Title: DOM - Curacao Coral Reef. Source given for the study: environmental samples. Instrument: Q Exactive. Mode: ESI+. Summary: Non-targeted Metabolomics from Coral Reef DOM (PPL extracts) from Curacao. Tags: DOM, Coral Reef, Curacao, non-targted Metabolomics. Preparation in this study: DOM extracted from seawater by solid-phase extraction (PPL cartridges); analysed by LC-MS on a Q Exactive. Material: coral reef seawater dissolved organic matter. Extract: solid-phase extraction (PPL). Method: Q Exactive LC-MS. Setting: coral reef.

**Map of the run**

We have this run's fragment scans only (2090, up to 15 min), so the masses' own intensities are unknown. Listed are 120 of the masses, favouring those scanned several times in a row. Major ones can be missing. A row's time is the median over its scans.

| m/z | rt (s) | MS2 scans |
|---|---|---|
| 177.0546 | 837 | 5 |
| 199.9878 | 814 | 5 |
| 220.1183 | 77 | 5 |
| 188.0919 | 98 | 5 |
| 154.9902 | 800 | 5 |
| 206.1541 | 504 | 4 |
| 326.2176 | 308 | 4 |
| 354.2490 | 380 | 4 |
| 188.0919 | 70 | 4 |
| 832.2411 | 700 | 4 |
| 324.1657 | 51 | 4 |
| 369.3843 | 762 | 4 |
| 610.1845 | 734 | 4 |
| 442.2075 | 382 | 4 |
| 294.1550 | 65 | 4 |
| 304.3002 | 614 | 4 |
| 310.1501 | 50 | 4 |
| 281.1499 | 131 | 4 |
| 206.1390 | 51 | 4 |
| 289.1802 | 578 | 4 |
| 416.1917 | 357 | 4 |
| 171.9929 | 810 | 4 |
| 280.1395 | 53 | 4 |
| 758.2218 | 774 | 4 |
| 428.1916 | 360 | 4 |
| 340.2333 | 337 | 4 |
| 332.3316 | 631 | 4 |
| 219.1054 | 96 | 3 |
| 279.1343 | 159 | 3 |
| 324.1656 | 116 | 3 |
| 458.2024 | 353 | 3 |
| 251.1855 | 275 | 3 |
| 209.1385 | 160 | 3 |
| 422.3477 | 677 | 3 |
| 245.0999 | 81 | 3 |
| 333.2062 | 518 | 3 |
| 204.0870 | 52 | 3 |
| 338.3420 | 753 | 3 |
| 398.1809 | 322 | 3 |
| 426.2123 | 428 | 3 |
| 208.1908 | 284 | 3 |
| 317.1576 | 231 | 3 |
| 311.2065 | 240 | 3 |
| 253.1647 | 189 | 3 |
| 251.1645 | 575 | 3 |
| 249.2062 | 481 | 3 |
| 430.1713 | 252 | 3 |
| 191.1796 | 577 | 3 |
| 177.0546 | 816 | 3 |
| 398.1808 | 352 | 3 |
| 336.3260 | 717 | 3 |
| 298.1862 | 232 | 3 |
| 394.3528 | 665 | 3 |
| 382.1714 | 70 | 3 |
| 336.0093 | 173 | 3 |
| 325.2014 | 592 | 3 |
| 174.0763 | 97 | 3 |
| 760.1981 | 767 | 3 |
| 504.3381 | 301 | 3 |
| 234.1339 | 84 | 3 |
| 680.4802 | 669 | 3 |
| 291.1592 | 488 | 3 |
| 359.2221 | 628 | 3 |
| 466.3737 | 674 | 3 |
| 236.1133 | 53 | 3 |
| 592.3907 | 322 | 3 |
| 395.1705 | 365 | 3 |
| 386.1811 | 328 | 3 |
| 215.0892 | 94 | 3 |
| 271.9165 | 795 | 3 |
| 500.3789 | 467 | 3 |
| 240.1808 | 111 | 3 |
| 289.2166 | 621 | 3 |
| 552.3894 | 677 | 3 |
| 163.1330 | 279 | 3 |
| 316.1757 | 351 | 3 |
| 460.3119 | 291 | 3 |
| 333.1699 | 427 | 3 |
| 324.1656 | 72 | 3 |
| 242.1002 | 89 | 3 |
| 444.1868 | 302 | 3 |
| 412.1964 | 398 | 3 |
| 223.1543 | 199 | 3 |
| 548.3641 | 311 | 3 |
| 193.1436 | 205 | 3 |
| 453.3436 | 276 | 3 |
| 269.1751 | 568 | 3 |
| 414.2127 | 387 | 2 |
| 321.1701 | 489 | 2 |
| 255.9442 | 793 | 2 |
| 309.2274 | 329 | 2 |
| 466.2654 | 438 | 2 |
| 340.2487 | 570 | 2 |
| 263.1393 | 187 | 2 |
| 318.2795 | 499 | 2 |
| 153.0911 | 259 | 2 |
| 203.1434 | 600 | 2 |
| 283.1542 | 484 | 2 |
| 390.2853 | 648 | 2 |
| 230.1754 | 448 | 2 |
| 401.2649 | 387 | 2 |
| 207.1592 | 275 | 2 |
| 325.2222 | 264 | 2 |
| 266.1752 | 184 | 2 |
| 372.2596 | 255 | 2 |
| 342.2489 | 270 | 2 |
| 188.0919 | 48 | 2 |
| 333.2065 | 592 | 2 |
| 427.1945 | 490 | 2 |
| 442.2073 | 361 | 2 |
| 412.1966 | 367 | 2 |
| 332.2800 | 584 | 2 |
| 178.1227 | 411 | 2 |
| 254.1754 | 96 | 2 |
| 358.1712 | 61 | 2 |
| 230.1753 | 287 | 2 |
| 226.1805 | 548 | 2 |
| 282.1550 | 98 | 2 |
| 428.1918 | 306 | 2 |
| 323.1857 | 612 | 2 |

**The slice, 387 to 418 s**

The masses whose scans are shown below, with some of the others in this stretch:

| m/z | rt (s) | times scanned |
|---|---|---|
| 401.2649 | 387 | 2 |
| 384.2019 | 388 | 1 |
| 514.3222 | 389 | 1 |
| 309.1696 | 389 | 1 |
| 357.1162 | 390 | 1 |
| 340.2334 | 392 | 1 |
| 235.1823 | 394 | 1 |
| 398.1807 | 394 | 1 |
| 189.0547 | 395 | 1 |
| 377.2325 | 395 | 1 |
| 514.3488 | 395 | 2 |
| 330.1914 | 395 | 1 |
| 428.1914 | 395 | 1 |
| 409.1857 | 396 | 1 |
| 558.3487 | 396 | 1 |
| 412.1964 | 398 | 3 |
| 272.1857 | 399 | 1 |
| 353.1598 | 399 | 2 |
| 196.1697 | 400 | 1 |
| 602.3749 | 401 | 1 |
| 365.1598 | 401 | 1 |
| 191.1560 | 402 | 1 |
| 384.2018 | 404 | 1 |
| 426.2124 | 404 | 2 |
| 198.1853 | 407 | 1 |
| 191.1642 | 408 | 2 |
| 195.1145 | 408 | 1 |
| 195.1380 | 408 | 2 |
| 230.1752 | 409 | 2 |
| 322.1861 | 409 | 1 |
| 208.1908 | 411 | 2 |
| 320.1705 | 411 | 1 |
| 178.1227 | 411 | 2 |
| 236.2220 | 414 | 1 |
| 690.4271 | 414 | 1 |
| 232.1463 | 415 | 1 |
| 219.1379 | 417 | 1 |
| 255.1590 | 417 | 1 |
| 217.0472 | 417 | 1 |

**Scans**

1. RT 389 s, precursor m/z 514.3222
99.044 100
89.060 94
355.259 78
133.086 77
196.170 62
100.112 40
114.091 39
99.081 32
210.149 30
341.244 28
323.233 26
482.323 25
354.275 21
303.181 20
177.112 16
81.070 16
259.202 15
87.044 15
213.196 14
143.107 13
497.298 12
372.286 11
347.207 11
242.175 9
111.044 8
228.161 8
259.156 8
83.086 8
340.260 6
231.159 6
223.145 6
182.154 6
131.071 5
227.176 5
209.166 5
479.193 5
Ion formula C23H48NO11+; adduct and structure open.
Peaks:
81.070 = C6H9+
83.086 = C6H11+
87.044 = C4H7O2+
89.060 = C4H9O2+
99.044 = C5H7O2+
99.081 = C6H11O+
111.044 = C6H7O2+
131.071 = C6H11O3+
133.086 = C6H13O3+
143.107 = C8H15O2+
177.112 = C8H17O4+
182.154 = C11H20NO+
196.170 = C12H22NO+
210.149 = C12H20NO2+
231.159 = C12H23O4+
242.175 = C13H24NO3+

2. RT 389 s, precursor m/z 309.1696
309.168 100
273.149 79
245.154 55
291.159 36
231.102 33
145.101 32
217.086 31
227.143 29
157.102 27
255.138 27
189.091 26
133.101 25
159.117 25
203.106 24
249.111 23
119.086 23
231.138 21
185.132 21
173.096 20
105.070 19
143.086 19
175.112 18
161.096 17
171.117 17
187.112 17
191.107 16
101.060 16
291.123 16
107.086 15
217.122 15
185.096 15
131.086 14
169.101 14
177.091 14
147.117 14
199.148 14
Ion C17H25O5+, likely [M+H]+ of C17H24O5; structure open.
Peaks:
101.060 = C5H9O2+
105.070 = C8H9+
107.086 = C8H11+
119.086 = C9H11+
131.086 = C10H11+
133.101 = C10H13+
143.086 = C11H11+
145.101 = C11H13+
147.117 = C11H15+
157.102 = C12H13+
159.117 = C12H15+
161.096 = C11H13O+
169.101 = C13H13+
171.117 = C13H15+
173.096 = C12H13O+
175.112 = C12H15O+
177.091 = C11H13O2+
185.132 = C14H17+
187.112 = C13H15O+
189.091 = C12H13O2+
191.107 = C12H15O2+
199.148 = C15H19+
203.106 = C13H15O2+
217.122 = C14H17O2+ (loss of C3H8O3)
227.143 = C16H19O+
231.102 = C14H15O3+
231.138 = C15H19O2+ (loss of C2H6O3)
245.154 = C16H21O2+ (loss of CH2O2 + H2O)
249.111 = C14H17O4+ (loss of C3H8O)
255.138 = C17H19O2+ (loss of 3 H2O)
273.149 = C17H21O3+ (loss of 2 H2O)
291.159 = C17H23O4+ (loss of H2O)
309.168 = C17H25O5+ (precursor)

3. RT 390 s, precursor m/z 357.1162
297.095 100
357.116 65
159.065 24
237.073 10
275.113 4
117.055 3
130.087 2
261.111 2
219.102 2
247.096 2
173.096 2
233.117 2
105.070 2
Ion C14H22NaO9+, likely [M+Na]+ of C14H22O9; structure open.
Peaks:
159.065 = C7H11O4+
237.073 = C10H14NaO5+
297.095 = C12H18NaO7+ (loss of C2H4O2)
357.116 = C14H22NaO9+ (precursor)
Candidates for C14H22O9 [M+Na]+, with the chance of each:
[2-acetyloxy-3-(2,3-diacetyloxypropoxy)propyl] acetate, CC(=O)OCC(COCC(COC(C)=O)OC(C)=O)OC(C)=O 43%
CC(=O)OCC(COC(C)=O)OCC(COC(C)=O)OC(C)=O 13%
CC(=O)OCC(COC(C)=O)OC(COC(C)=O)COC(C)=O 9%
something else 35%

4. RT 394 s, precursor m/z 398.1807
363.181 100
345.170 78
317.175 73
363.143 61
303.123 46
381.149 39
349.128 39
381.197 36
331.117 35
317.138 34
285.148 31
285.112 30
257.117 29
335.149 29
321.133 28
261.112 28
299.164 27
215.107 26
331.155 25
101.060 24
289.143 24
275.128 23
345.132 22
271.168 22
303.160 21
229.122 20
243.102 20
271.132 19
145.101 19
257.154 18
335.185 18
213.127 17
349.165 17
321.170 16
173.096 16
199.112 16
Ion C19H28NO8+, likely [M+NH4]+ of C19H24O8; structure open.
Peaks:
101.060 = C5H9O2+
145.101 = C11H13+
173.096 = C12H13O+
199.112 = C14H15O+
213.127 = C15H17O+
215.107 = C14H15O2+
229.122 = C15H17O2+
257.117 = C16H17O3+
257.154 = C17H21O2+
261.112 = C15H17O4+
271.132 = C17H19O3+
275.128 = C16H19O4+
285.112 = C17H17O4+
285.148 = C18H21O3+
289.143 = C17H21O4+
303.123 = C17H19O5+
303.160 = C18H23O4+ (loss of CH5NO4)
317.138 = C18H21O5+
321.133 = C17H21O6+ (loss of C2H7NO2)
321.170 = C18H25O5+ (loss of CH3NO3)
331.117 = C18H19O6+
335.149 = C18H23O6+ (loss of CH5NO2)
345.132 = C19H21O6+ (loss of 2 H2O + NH3)
349.128 = C18H21O7+
363.143 = C19H23O7+ (loss of H2O + NH3)

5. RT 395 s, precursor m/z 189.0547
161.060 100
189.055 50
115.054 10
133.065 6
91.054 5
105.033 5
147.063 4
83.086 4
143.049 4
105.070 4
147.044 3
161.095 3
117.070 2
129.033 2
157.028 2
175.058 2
Ion formula C11H9O3+; adduct and structure open. Likely class: Naphthalenes.
Peaks:
91.054 = C7H7+ (loss of C4H2O3)
105.033 = C7H5O+ (loss of C4H4O2)
115.054 = C9H7+ (loss of C2H2O3)
133.065 = C9H9O+ (loss of C2O2)
143.049 = C10H7O+ (loss of CH2O2)
161.060 = C10H9O2+ (loss of CO)
189.055 = C11H9O3+ (precursor)

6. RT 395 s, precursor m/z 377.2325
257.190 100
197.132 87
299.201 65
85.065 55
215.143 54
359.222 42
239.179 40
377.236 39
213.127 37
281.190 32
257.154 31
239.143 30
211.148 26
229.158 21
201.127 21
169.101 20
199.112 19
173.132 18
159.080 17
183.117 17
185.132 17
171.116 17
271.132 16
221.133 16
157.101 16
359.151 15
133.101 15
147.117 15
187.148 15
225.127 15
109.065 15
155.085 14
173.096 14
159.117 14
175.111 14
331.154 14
Ion formula C22H33O5+; adduct and structure open.
Peaks:
85.065 = C5H9O+
109.065 = C7H9O+
133.101 = C10H13+
147.117 = C11H15+
155.085 = C12H11+
157.101 = C12H13+
159.080 = C11H11O+
159.117 = C12H15+
169.101 = C13H13+
171.116 = C13H15+
173.096 = C12H13O+
173.132 = C13H17+
175.111 = C12H15O+
183.117 = C14H15+
185.132 = C14H17+
187.148 = C14H19+
197.132 = C15H17+
199.112 = C14H15O+
201.127 = C14H17O+
211.148 = C16H19+
213.127 = C15H17O+
215.143 = C15H19O+
229.158 = C16H21O+
239.179 = C18H23+
257.154 = C17H21O2+
257.190 = C18H25O+
281.190 = C20H25O+
299.201 = C20H27O2+ (loss of C2H6O3)
359.222 = C22H31O4+ (loss of H2O)
377.236 = C22H33O5+ (precursor)

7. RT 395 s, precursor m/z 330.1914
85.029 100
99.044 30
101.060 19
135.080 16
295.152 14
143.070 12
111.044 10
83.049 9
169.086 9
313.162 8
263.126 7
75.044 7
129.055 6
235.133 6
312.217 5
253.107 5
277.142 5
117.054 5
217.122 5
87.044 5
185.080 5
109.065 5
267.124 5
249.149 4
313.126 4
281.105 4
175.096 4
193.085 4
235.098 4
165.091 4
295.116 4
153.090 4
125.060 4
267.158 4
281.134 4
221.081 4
Ion C16H28NO6+, likely [M+NH4]+ of C16H24O6; structure open.
Peaks:
75.044 = C3H7O2+
83.049 = C5H7O+
85.029 = C4H5O2+
87.044 = C4H7O2+
99.044 = C5H7O2+
101.060 = C5H9O2+
109.065 = C7H9O+
111.044 = C6H7O2+
117.054 = C5H9O3+
125.060 = C7H9O2+
129.055 = C6H9O3+
135.080 = C9H11O+
143.070 = C7H11O3+
153.090 = C9H13O2+
165.091 = C10H13O2+
169.086 = C9H13O3+
175.096 = C8H15O4+
185.080 = C9H13O4+
217.122 = C14H17O2+
235.133 = C14H19O3+
249.149 = C15H21O3+
253.107 = C13H17O5+

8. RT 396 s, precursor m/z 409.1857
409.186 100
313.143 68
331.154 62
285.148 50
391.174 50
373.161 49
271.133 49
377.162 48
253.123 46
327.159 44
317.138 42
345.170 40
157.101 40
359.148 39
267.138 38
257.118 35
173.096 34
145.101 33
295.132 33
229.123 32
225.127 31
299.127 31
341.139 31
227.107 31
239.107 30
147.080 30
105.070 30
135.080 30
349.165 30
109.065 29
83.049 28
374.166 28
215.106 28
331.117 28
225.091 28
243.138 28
Ion C21H29O8+, likely [M+H]+ of C21H28O8; structure open.
Peaks:
83.049 = C5H7O+
105.070 = C8H9+
109.065 = C7H9O+
135.080 = C9H11O+
145.101 = C11H13+
147.080 = C10H11O+
157.101 = C12H13+
173.096 = C12H13O+
215.106 = C14H15O2+
225.127 = C16H17O+
227.107 = C15H15O2+
229.123 = C15H17O2+
243.138 = C16H19O2+
257.118 = C16H17O3+
267.138 = C18H19O2+
271.133 = C17H19O3+
285.148 = C18H21O3+
295.132 = C19H19O3+
299.127 = C18H19O4+
313.143 = C19H21O4+
317.138 = C18H21O5+ (loss of C3H8O3)
327.159 = C20H23O4+
331.117 = C18H19O6+
331.154 = C19H23O5+ (loss of C2H6O3)
341.139 = C20H21O5+
345.170 = C20H25O5+ (loss of CH2O2 + H2O)
349.165 = C19H25O6+ (loss of C2H4O2)
359.148 = C20H23O6+
391.174 = C21H27O7+ (loss of H2O)
409.186 = C21H29O8+ (precursor)

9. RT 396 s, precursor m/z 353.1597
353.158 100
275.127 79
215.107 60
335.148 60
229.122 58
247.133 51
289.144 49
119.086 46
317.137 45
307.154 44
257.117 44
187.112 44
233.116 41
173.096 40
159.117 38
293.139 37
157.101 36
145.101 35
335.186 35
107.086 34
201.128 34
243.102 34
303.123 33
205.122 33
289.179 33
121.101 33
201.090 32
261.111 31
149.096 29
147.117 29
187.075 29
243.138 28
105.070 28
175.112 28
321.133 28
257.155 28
Ion C18H25O7+, likely [M+H]+ of C18H24O7; structure open.
Peaks:
105.070 = C8H9+
107.086 = C8H11+
119.086 = C9H11+
121.101 = C9H13+
145.101 = C11H13+
147.117 = C11H15+
149.096 = C10H13O+
157.101 = C12H13+
159.117 = C12H15+
173.096 = C12H13O+
175.112 = C12H15O+
187.075 = C12H11O2+
187.112 = C13H15O+
201.090 = C13H13O2+
201.128 = C14H17O+
205.122 = C13H17O2+
215.107 = C14H15O2+
229.122 = C15H17O2+
233.116 = C14H17O3+
243.102 = C15H15O3+
243.138 = C16H19O2+
247.133 = C15H19O3+
257.117 = C16H17O3+
261.111 = C15H17O4+ (loss of C3H8O3)
275.127 = C16H19O4+ (loss of C2H6O3)
289.144 = C17H21O4+ (loss of CH2O2 + H2O)
293.139 = C16H21O5+ (loss of C2H4O2)
303.123 = C17H19O5+
307.154 = C17H23O5+ (loss of CH2O2)
317.137 = C18H21O5+ (loss of 2 H2O)
321.133 = C17H21O6+ (loss of CH4O)
335.148 = C18H23O6+ (loss of H2O)
353.158 = C18H25O7+ (precursor)

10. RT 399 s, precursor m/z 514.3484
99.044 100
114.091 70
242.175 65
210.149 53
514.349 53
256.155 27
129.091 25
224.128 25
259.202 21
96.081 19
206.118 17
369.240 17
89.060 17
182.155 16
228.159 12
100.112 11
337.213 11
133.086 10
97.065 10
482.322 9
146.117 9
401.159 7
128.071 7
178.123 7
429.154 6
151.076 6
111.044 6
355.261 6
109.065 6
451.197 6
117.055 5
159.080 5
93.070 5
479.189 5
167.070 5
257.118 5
Tentatively COC(=O)CCCCCNC(=O)CCCCCNC(=O)CCCCCNC(=O)CCCCC(=O)OC or a related isomer (C26H47N3O7, [M+H]+). Likely class: Fatty Acyls.
Peaks:
93.070 = C7H9+
96.081 = C6H10N+
97.065 = C6H9O+
99.044 = C5H7O2+
100.112 = C6H14N+
109.065 = C7H9O+
111.044 = C6H7O2+
114.091 = C6H12NO+
117.055 = C5H9O3+
128.071 = C6H10NO2+
129.091 = C7H13O2+
146.117 = C7H16NO2+
151.076 = C9H11O2+
159.080 = C11H11O+
167.070 = C9H11O3+
178.123 = C11H16NO+
182.155 = C11H20NO+
206.118 = C12H16NO2+
210.149 = C12H20NO2+
224.128 = C12H18NO3+
228.159 = C12H22NO3+
242.175 = C13H24NO3+
256.155 = C13H22NO4+
257.118 = C16H17O3+
259.202 = C13H27N2O3+
337.213 = C18H29N2O4+
369.240 = C19H33N2O5+
482.322 = C25H44N3O6+ (loss of CH4O)
514.349 = C26H48N3O7+ (precursor)
Candidates for C26H47N3O7 [M+H]+, with the chance of each:
COC(=O)CCCCCNC(=O)CCCCCNC(=O)CCCCCNC(=O)CCCCC(=O)OC 27%
something else 73%

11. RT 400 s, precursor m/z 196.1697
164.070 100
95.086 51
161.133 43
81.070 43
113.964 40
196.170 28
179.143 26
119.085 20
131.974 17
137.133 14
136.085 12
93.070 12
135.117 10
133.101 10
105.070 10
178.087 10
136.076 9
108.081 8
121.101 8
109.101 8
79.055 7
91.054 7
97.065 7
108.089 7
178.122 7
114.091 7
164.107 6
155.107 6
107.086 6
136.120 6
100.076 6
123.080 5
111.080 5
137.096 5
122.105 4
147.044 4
Ion formula C12H22NO+; adduct and structure open.
Peaks:
79.055 = C6H7+
81.070 = C6H9+
91.054 = C7H7+
93.070 = C7H9+
95.086 = C7H11+
97.065 = C6H9O+ (loss of C6H13N)
100.076 = C5H10NO+ (loss of C7H12)
105.070 = C8H9+
107.086 = C8H11+ (loss of C4H11NO)
108.081 = C7H10N+ (loss of C5H12O)
109.101 = C8H13+ (loss of C4H9NO)
111.080 = C7H11O+ (loss of C5H11N)
114.091 = C6H12NO+ (loss of C6H10)
119.085 = C9H11+
121.101 = C9H13+ (loss of C3H9NO)
123.080 = C8H11O+ (loss of C4H11N)
133.101 = C10H13+
135.117 = C10H15+ (loss of C2H7NO)
137.096 = C9H13O+ (loss of C3H9N)
137.133 = C10H17+ (loss of C2H5NO)
161.133 = C12H17+ (loss of H2O + NH3)
179.143 = C12H19O+ (loss of NH3)
196.170 = C12H22NO+ (precursor)

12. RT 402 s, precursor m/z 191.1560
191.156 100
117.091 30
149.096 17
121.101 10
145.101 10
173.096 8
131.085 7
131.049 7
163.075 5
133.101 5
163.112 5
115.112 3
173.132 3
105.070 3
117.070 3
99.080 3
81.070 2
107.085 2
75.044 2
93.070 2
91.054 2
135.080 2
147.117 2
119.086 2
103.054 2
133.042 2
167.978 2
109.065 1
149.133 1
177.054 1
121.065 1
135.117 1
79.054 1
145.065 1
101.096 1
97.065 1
Low-mass fragments fit 147.117 C11H15+, 145.101 C11H13+, 133.101 C10H13+, 131.085 C10H11+, 121.101 C9H13+, 119.086 C9H11+, 117.070 C9H9+, 107.085 C8H11+, 105.070 C8H9+, 103.054 C8H7+, 93.070 C7H9+, 91.054 C7H7+, 81.070 C6H9+.

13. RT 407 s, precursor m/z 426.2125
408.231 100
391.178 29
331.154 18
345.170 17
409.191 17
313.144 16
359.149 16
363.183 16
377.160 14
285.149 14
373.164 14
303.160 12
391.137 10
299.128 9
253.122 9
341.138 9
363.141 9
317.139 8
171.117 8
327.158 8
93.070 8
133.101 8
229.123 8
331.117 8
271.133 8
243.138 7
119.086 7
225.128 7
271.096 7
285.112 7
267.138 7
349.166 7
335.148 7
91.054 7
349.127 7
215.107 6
Ion C21H32NO8+, likely [M+NH4]+ of C21H28O8; structure open.

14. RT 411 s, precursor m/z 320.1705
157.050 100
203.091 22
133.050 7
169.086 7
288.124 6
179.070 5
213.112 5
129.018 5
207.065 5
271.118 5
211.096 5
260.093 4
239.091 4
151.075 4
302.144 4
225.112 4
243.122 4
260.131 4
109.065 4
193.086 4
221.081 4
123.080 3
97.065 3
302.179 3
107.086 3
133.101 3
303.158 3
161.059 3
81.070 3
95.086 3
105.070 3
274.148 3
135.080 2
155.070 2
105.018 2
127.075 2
Ion C14H26NO7+, likely [M+NH4]+ of C14H22O7; structure open. A better scan would help confirm this.
Peaks:
129.018 = C5H5O4+
133.050 = C5H9O4+
157.050 = C7H9O4+
169.086 = C9H13O3+
203.091 = C9H15O5+
207.065 = C11H11O4+
211.096 = C11H15O4+
213.112 = C11H17O4+
239.091 = C12H15O5+
271.118 = C13H19O6+

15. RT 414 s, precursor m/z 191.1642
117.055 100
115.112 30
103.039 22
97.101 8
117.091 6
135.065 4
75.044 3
Tentative composition C10H23O3+. Some main peaks are unassigned, so the spectrum may be mixed.

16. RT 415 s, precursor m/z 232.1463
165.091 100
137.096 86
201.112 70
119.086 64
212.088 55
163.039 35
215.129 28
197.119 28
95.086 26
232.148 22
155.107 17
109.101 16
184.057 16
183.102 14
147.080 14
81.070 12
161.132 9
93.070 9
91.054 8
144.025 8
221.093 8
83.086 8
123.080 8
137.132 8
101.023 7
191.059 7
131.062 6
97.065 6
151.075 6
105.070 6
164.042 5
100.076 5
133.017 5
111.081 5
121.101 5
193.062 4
Low-mass fragments fit 161.132 C12H17+, 137.132 C10H17+, 137.096 C9H13O+, 119.086 C9H11+, 109.101 C8H13+, 105.070 C8H9+, 97.065 C6H9O+, 95.086 C7H11+, 93.070 C7H9+, 91.054 C7H7+, 83.086 C6H11+, 81.070 C6H9+.

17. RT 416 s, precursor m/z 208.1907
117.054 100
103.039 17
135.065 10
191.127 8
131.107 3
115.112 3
Tentative composition C10H26NO3+. A better scan would help confirm this. Some main peaks are unassigned, so the spectrum may be mixed.

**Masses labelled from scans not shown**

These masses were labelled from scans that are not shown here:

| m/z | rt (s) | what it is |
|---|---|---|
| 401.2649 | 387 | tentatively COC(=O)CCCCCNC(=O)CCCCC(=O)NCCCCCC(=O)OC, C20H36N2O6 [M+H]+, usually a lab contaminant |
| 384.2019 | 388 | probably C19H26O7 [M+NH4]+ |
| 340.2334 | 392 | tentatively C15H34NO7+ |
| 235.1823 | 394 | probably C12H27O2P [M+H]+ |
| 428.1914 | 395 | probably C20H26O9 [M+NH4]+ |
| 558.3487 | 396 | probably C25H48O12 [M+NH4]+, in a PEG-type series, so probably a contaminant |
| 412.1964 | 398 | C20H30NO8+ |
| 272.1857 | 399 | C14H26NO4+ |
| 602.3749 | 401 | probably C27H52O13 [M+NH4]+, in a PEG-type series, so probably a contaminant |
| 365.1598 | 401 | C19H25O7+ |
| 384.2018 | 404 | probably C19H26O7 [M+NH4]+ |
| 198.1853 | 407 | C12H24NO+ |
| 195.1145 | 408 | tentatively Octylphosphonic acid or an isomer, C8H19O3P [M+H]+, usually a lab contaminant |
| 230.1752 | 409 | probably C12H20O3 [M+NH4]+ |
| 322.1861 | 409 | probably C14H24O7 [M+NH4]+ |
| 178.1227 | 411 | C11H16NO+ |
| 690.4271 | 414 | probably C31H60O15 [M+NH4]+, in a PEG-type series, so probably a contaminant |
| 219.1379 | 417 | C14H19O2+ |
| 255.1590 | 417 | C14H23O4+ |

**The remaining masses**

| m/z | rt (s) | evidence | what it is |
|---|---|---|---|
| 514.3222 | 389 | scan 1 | C23H48NO11+, in a PEG-type series, so probably a contaminant |
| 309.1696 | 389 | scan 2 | probably C17H24O5 [M+H]+ |
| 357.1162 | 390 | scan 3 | probably C14H22O9 [M+Na]+ |
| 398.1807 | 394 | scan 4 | probably C19H24O8 [M+NH4]+ |
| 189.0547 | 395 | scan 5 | C11H9O3+ |
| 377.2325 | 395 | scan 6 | C22H33O5+ |
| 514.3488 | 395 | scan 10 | tentatively COC(=O)CCCCCNC(=O)CCCCCNC(=O)CCCCCNC(=O)CCCCC(=O)OC or an isomer, C26H47N3O7 [M+H]+, usually a lab contaminant |
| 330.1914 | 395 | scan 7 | probably C16H24O6 [M+NH4]+ |
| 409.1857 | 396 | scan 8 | probably C21H28O8 [M+H]+ |
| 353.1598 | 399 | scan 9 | probably C18H24O7 [M+H]+ |
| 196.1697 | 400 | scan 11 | C12H22NO+ |
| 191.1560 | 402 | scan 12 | unknown |
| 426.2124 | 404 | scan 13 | probably C21H28O8 [M+NH4]+ |
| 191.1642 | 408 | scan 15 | tentatively C10H23O3+ (the spectrum may be mixed) |
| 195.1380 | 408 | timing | probably [M+H-H2O]+ of the molecule that gives 230.1752 (C12H20O3) |
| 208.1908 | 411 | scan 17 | tentatively C10H26NO3+ (the spectrum may be mixed) |
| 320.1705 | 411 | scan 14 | probably C14H22O7 [M+NH4]+ |
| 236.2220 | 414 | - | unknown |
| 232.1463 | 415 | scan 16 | unknown |
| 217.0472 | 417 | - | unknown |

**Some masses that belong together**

- At 409 s, 2 masses probably come from one molecule, C12H20O3: 230.1752 [M+NH4]+ and 195.1380 [M+H-H2O]+.